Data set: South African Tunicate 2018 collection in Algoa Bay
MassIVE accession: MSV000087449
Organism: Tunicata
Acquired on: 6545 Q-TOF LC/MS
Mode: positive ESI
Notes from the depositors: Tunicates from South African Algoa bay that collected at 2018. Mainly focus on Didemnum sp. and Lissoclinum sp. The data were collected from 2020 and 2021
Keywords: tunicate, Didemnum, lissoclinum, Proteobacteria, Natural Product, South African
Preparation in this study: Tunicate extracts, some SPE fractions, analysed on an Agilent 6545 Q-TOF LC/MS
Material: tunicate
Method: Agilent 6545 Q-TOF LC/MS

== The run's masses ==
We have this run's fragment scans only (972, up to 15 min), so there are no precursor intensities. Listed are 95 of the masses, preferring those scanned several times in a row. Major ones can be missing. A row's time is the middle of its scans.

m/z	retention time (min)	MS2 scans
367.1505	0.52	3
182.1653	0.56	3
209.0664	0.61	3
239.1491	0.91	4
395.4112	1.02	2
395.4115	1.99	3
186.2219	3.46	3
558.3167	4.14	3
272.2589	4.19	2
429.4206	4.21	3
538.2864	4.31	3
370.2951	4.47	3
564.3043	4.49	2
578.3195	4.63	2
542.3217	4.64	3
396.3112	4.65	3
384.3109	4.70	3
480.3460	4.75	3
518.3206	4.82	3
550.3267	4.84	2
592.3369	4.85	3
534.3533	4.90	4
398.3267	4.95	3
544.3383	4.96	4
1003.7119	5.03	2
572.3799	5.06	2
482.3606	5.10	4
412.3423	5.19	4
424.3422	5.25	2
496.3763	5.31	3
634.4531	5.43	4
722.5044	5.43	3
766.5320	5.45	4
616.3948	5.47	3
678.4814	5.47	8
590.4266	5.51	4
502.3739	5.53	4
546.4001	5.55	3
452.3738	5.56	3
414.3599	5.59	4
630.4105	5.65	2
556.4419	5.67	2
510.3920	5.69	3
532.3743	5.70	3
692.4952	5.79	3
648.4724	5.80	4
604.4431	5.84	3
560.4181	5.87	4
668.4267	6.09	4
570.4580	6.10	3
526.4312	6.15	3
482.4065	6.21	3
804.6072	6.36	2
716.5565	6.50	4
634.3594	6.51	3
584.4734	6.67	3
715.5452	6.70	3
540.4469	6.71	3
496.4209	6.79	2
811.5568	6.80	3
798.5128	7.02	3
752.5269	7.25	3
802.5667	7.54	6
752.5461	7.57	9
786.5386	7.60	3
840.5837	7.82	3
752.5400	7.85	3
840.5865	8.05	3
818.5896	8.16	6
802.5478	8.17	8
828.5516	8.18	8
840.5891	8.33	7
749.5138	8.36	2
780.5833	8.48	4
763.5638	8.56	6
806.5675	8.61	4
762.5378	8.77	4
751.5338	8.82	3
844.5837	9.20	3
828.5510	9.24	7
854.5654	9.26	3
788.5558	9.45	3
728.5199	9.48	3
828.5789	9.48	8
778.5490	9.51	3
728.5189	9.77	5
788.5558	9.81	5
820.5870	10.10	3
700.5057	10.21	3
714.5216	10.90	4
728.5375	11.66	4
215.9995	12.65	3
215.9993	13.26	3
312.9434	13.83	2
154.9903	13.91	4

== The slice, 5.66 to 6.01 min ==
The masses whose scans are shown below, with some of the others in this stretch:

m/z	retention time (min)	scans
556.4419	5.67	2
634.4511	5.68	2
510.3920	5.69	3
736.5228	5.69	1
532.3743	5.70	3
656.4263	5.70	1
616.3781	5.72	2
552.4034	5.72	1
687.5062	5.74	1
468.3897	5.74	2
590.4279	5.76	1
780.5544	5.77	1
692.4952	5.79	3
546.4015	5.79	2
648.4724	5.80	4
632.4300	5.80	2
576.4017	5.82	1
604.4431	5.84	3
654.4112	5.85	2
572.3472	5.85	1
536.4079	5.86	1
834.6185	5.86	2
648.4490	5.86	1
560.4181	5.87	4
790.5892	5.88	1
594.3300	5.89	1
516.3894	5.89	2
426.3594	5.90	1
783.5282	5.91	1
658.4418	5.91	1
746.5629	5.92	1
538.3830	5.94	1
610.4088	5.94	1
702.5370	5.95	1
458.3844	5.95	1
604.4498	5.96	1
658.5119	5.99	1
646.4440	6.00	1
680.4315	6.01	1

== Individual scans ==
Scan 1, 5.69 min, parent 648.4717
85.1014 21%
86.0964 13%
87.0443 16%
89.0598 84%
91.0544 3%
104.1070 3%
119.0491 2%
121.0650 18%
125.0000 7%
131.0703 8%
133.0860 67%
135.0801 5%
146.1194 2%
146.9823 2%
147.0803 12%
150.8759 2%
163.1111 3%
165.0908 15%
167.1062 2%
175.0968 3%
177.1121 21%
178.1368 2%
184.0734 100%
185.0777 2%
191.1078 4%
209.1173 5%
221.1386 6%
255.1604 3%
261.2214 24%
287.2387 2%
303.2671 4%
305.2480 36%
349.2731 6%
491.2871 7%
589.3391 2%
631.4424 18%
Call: Neutral losses: NH3 to 631.4424. By mass alone: 89.0598 C4H9O2+, 87.0443 C4H7O2+, 86.0964 C5H12N+, 85.1014 C6H13+. Possible markers: 89.0598 (polyethylene glycol unit).

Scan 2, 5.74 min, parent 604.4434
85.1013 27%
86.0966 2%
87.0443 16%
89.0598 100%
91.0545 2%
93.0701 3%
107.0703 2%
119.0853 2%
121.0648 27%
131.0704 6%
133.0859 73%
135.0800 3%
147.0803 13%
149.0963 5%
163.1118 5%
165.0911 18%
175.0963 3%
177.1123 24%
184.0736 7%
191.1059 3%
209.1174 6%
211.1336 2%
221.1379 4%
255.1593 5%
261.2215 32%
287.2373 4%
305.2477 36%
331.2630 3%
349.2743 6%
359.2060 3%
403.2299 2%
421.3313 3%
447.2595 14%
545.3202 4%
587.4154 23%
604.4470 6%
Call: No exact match. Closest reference: Nonoxynol-9, CCCCCCCCCc1ccc(OCCOCCOCCOCCOCCOCCOCCOCCOCCO)cc1 ([M+NH4]+ 634.4525), shifted by -30.0106 (-CH2O). So [M+NH4]+ of C32H58O9. The formula is firmer than the structure.
Fragment ions: 604.4470: precursor | 587.4154: C32H59O9+ (NH3 lost) | 305.2477: C20H33O2+ | 261.2215: C18H29O+ | 211.1336: C12H19O3+ | 209.1174: C12H17O3+ | 191.1059: C12H15O2+ | 175.0963: C8H15O4+ | 165.0911: C10H13O2+ | 163.1118: C11H15O+ | 149.0963: C10H13O+ | 147.0803: C10H11O+ | 135.0800: C9H11O+ | 131.0704: C6H11O3+ | 121.0648: C8H9O+ | 119.0853: C9H11+ | 107.0703: C4H11O3+ | 93.0701: C7H9+ | 91.0545: C7H7+ | 87.0443: C4H7O2+ | 85.1013: C6H13+

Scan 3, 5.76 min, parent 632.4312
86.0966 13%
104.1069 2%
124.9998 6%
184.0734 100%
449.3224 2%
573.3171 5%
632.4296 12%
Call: Ion formula C33H63NO8P+; adduct and structure open. Estimated probability 0.93. Class: Glycerophospholipids. This ion alone may not settle the call.
Fragment ions: 632.4296: precursor | 124.9998: C2H6O4P+ | 86.0966: C5H12N+

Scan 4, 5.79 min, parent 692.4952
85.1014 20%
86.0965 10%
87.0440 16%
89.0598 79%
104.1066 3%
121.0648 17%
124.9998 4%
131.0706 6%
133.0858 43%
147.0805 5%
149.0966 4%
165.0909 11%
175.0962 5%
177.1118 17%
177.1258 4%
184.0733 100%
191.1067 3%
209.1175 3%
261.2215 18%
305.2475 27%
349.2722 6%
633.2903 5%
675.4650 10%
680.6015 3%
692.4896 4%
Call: By mass alone: 89.0598 C4H9O2+, 87.0440 C4H7O2+, 86.0965 C5H12N+, 85.1014 C6H13+. Possible markers: 89.0598 (polyethylene glycol unit).

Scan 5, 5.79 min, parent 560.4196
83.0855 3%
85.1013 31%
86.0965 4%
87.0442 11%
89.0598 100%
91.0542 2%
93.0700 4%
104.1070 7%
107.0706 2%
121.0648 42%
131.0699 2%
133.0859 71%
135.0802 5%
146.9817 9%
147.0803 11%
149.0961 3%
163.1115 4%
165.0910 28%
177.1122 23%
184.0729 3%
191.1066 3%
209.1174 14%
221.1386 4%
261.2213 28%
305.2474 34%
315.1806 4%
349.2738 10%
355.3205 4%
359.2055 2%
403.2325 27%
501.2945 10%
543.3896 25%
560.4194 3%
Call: Likely formula C30H54O8 ([M+NH4]+, ion C30H58NO8+). Estimated probability 0.99.
Fragment ions: 560.4194: precursor | 543.3896: C30H55O8+ (NH3 lost) | 403.2325: C20H35O8+ (C10H23N lost) | 315.1806: C16H27O6+ | 305.2474: C20H33O2+ | 261.2213: C18H29O+ | 209.1174: C12H17O3+ | 165.0910: C10H13O2+ | 147.0803: C10H11O+ | 135.0802: C9H11O+ | 121.0648: C8H9O+ | 93.0700: C7H9+ | 87.0442: C4H7O2+ | 85.1013: C6H13+

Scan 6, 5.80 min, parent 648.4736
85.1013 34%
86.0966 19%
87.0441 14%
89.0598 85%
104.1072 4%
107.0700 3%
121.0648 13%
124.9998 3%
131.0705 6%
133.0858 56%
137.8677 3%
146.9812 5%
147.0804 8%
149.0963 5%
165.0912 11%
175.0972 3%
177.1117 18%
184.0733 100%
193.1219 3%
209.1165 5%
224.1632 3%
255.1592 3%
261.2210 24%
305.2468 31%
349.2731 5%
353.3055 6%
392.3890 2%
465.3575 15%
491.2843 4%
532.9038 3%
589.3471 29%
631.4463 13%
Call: Neutral losses: NH3 to 631.4463. By mass alone: 89.0598 C4H9O2+, 87.0441 C4H7O2+, 86.0966 C5H12N+, 85.1013 C6H13+. Possible markers: 89.0598 (polyethylene glycol unit).

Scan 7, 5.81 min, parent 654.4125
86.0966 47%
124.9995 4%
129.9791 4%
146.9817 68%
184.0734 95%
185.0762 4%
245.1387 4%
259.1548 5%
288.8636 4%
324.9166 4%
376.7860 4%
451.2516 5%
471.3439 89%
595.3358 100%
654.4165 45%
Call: Ion formula C33H62NNaO8P+; adduct and structure open. Estimated probability 0.98. Class: Glycerophospholipids.
Fragment ions: 654.4165: precursor | 595.3358: C30H53NaO8P+ (C3H9N lost) | 259.1548: C13H23O5+ | 146.9817: C2H5NaO4P+ | 86.0966: C5H12N+

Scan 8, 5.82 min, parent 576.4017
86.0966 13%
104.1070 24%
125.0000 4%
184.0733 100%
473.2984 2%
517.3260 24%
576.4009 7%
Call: Likely the lipid LPC 22:2 (C30H58NO7P, [M+H]+). Estimated probability 0.80.
Fragment ions: 576.4009: precursor | 517.3260: C27H50O7P+ (C3H9N lost) | 125.0000: C2H6O4P+ | 104.1070: C5H14NO+ | 86.0966: C5H12N+

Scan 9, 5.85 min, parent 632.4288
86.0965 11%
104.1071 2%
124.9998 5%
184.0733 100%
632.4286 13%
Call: Ion formula probably C33H63NO8P+.
Fragment ions: 632.4286: precursor | 124.9998: C2H6O4P+ | 86.0965: C5H12N+

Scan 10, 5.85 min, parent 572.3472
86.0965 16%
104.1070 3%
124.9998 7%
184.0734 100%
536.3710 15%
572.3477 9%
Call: Neutral losses: HCl to 536.3710. By mass alone: 86.0965 C5H12N+.

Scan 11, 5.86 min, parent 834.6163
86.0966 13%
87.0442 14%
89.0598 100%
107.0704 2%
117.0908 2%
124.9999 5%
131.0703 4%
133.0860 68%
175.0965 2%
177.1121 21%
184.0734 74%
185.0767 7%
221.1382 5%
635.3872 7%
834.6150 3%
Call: By mass alone: 89.0598 C4H9O2+, 87.0442 C4H7O2+, 86.0966 C5H12N+. Possible markers: 89.0598 (polyethylene glycol unit).

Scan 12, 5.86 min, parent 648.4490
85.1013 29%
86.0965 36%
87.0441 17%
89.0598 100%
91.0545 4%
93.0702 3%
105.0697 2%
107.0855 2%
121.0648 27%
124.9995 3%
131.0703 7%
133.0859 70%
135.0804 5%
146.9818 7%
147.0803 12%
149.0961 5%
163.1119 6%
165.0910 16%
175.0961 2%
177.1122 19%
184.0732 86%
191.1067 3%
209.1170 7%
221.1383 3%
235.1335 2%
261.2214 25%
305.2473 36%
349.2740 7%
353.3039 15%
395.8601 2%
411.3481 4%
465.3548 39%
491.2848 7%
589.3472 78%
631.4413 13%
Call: By mass alone: 89.0598 C4H9O2+, 87.0441 C4H7O2+, 86.0965 C5H12N+, 85.1013 C6H13+. Possible markers: 89.0598 (polyethylene glycol unit).

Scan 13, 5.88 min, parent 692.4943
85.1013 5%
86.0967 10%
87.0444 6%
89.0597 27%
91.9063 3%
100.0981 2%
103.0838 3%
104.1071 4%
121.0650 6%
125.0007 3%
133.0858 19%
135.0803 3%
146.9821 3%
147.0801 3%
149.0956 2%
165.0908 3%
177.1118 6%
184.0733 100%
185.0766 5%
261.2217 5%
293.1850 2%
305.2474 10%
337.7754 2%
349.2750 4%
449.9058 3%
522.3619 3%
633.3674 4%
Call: By mass alone: 89.0597 C4H9O2+, 87.0444 C4H7O2+, 86.0967 C5H12N+, 85.1013 C6H13+. Possible markers: 89.0597 (polyethylene glycol unit).

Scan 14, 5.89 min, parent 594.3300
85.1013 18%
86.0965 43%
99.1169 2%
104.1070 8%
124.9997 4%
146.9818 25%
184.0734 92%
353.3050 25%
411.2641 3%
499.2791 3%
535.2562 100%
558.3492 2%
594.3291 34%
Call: Neutral losses: C3H9N to 535.2562. By mass alone: 104.1070 C5H14NO+, 86.0965 C5H12N+, 85.1013 C6H13+.

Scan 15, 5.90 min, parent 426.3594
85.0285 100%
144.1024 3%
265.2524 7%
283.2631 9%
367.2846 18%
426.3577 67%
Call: C25H47NO4, seen as [M+H]+: CAR 18:1.
Fragment ions: 426.3577: precursor | 367.2846: C22H39O4+ (C3H9N lost) | 265.2524: C18H33O+ (C7H15NO3 lost) | 144.1024: C7H14NO2+ | 85.0285: C4H5O2+

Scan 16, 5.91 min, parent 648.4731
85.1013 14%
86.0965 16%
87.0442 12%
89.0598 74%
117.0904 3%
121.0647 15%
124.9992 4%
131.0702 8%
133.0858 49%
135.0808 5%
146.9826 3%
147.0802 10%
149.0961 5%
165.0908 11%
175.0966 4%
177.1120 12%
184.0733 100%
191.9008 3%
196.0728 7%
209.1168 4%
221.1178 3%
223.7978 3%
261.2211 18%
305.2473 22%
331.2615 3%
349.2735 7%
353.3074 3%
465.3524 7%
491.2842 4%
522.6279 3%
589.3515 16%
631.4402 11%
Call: By mass alone: 89.0598 C4H9O2+, 87.0442 C4H7O2+, 86.0965 C5H12N+, 85.1013 C6H13+. Possible markers: 89.0598 (polyethylene glycol unit).

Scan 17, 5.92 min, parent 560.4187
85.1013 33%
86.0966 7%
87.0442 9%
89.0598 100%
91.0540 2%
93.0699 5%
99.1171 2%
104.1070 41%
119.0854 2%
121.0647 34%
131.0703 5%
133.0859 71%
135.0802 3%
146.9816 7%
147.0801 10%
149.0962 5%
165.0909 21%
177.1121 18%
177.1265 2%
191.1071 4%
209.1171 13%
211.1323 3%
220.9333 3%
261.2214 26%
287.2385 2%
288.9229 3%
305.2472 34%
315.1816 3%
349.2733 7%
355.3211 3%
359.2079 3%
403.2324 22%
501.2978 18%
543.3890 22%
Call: Ion formula C30H58NO8+; adduct and structure open. A better scan would help confirm this. Estimated probability 0.91.
Fragment ions: 543.3890: C30H55O8+ (NH3 lost) | 403.2324: C20H35O8+ (C10H23N lost) | 305.2472: C20H33O2+ | 261.2214: C18H29O+ | 209.1171: C12H17O3+ | 165.0909: C10H13O2+ | 149.0962: C10H13O+ | 147.0801: C10H11O+ | 131.0703: C6H11O3+ | 121.0647: C8H9O+ | 93.0699: C7H9+ | 87.0442: C4H7O2+ | 85.1013: C6H13+

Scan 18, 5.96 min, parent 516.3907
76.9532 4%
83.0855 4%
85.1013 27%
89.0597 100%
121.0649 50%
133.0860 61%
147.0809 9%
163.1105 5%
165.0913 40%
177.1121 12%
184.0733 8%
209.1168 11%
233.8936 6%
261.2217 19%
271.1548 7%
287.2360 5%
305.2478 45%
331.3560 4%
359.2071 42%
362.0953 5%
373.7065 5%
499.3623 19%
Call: [M+NH4]+ of C28H50O7; a weak lead is CCCCCCCCCCc1ccc(OCCOCCOCCOCCOCCOCCO)cc1 or something close to it. Estimated probability 0.52.
Chance of each structure for C28H50O7 [M+NH4]+: CCCCCCCCCCc1ccc(OCCOCCOCCOCCOCCOCCO)cc1: 0.30 | CCCCCCCC(C)(C)c1ccc(OCCOCCOCCOCCOCCOCCO)cc1 (in silico): 0.03 | not listed: 0.67
Fragment ions: 499.3623: C28H51O7+ (NH3 lost) | 359.2071: C18H31O7+ (C10H23N lost) | 271.1548: C14H23O5+ | 261.2217: C18H29O+ | 209.1168: C12H17O3+ | 165.0913: C10H13O2+ | 147.0809: C10H11O+ | 121.0649: C8H9O+ | 85.1013: C6H13+ | 83.0855: C6H11+

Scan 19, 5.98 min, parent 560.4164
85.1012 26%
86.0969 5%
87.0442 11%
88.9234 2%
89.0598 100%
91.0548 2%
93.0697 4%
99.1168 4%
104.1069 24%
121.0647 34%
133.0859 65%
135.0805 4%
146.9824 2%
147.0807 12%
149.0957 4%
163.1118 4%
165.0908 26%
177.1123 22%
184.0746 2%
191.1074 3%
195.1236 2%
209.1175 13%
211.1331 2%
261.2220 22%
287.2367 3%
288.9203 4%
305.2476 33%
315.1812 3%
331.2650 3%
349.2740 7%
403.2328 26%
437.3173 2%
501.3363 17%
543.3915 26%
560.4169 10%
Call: Ion formula C30H58NO8+; adduct and structure open. A better scan would help confirm this. Estimated probability 0.91.
Fragment ions: 560.4169: precursor | 543.3915: C30H55O8+ (NH3 lost) | 403.2328: C20H35O8+ (C10H23N lost) | 305.2476: C20H33O2+ | 261.2220: C18H29O+ | 209.1175: C12H17O3+ | 165.0908: C10H13O2+ | 149.0957: C10H13O+ | 147.0807: C10H11O+ | 121.0647: C8H9O+ | 87.0442: C4H7O2+ | 85.1012: C6H13+

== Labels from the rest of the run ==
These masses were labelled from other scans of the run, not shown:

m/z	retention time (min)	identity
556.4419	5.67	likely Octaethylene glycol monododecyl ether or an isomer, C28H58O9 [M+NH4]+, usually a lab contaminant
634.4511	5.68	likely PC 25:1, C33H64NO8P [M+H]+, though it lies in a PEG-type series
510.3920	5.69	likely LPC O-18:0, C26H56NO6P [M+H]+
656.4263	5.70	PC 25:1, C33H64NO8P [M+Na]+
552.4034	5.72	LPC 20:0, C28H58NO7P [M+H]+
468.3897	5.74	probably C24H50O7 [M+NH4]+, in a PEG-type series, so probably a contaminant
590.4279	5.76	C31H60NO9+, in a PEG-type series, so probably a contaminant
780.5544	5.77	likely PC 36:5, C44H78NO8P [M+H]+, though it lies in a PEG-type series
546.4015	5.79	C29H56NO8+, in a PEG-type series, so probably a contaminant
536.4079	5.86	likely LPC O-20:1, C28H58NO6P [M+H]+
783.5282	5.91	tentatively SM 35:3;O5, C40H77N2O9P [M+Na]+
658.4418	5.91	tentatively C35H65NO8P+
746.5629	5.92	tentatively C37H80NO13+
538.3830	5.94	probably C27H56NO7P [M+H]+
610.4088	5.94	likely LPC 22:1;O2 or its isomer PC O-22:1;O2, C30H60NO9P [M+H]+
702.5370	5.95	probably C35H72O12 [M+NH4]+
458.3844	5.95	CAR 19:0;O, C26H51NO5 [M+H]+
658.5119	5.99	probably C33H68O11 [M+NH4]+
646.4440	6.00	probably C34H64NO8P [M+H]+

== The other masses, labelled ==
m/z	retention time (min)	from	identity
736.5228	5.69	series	probably a PEG-type polymer or detergent, in a series 44.026 Da apart in neutral mass
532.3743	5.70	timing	probably [M+Na]+ of the molecule that gives 510.3920 (likely LPC O-18:0)
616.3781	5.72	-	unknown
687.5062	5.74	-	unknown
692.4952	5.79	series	probably a PEG-type polymer or detergent, in a series 44.026 Da apart in neutral mass
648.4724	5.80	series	probably a PEG-type polymer or detergent, in a series 44.026 Da apart in neutral mass
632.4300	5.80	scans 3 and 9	probably C33H63NO8P+
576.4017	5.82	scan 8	likely LPC 22:2, C30H58NO7P [M+H]+
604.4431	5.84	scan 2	probably C32H58O9 [M+NH4]+, in a PEG-type series, so probably a contaminant
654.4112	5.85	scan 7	C33H62NNaO8P+
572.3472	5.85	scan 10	unknown
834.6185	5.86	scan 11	unknown
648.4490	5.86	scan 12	unknown
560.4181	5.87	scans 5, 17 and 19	probably C30H54O8 [M+NH4]+, in a PEG-type series, so probably a contaminant
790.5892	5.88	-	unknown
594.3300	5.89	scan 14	unknown
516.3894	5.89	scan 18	tentatively CCCCCCCCCCc1ccc(OCCOCCOCCOCCOCCOCCO)cc1 or an isomer, C28H50O7 [M+NH4]+, usually a lab contaminant
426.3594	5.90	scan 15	putatively CAR 18:1, C25H47NO4 [M+H]+
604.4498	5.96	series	probably a PEG-type polymer or detergent, in a series 44.026 Da apart in neutral mass
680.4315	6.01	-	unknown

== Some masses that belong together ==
- At 5.69 min, 2 masses probably come from one molecule, likely LPC O-18:0 (C26H56NO6P): 510.3920 [M+H]+ and 532.3743 [M+Na]+.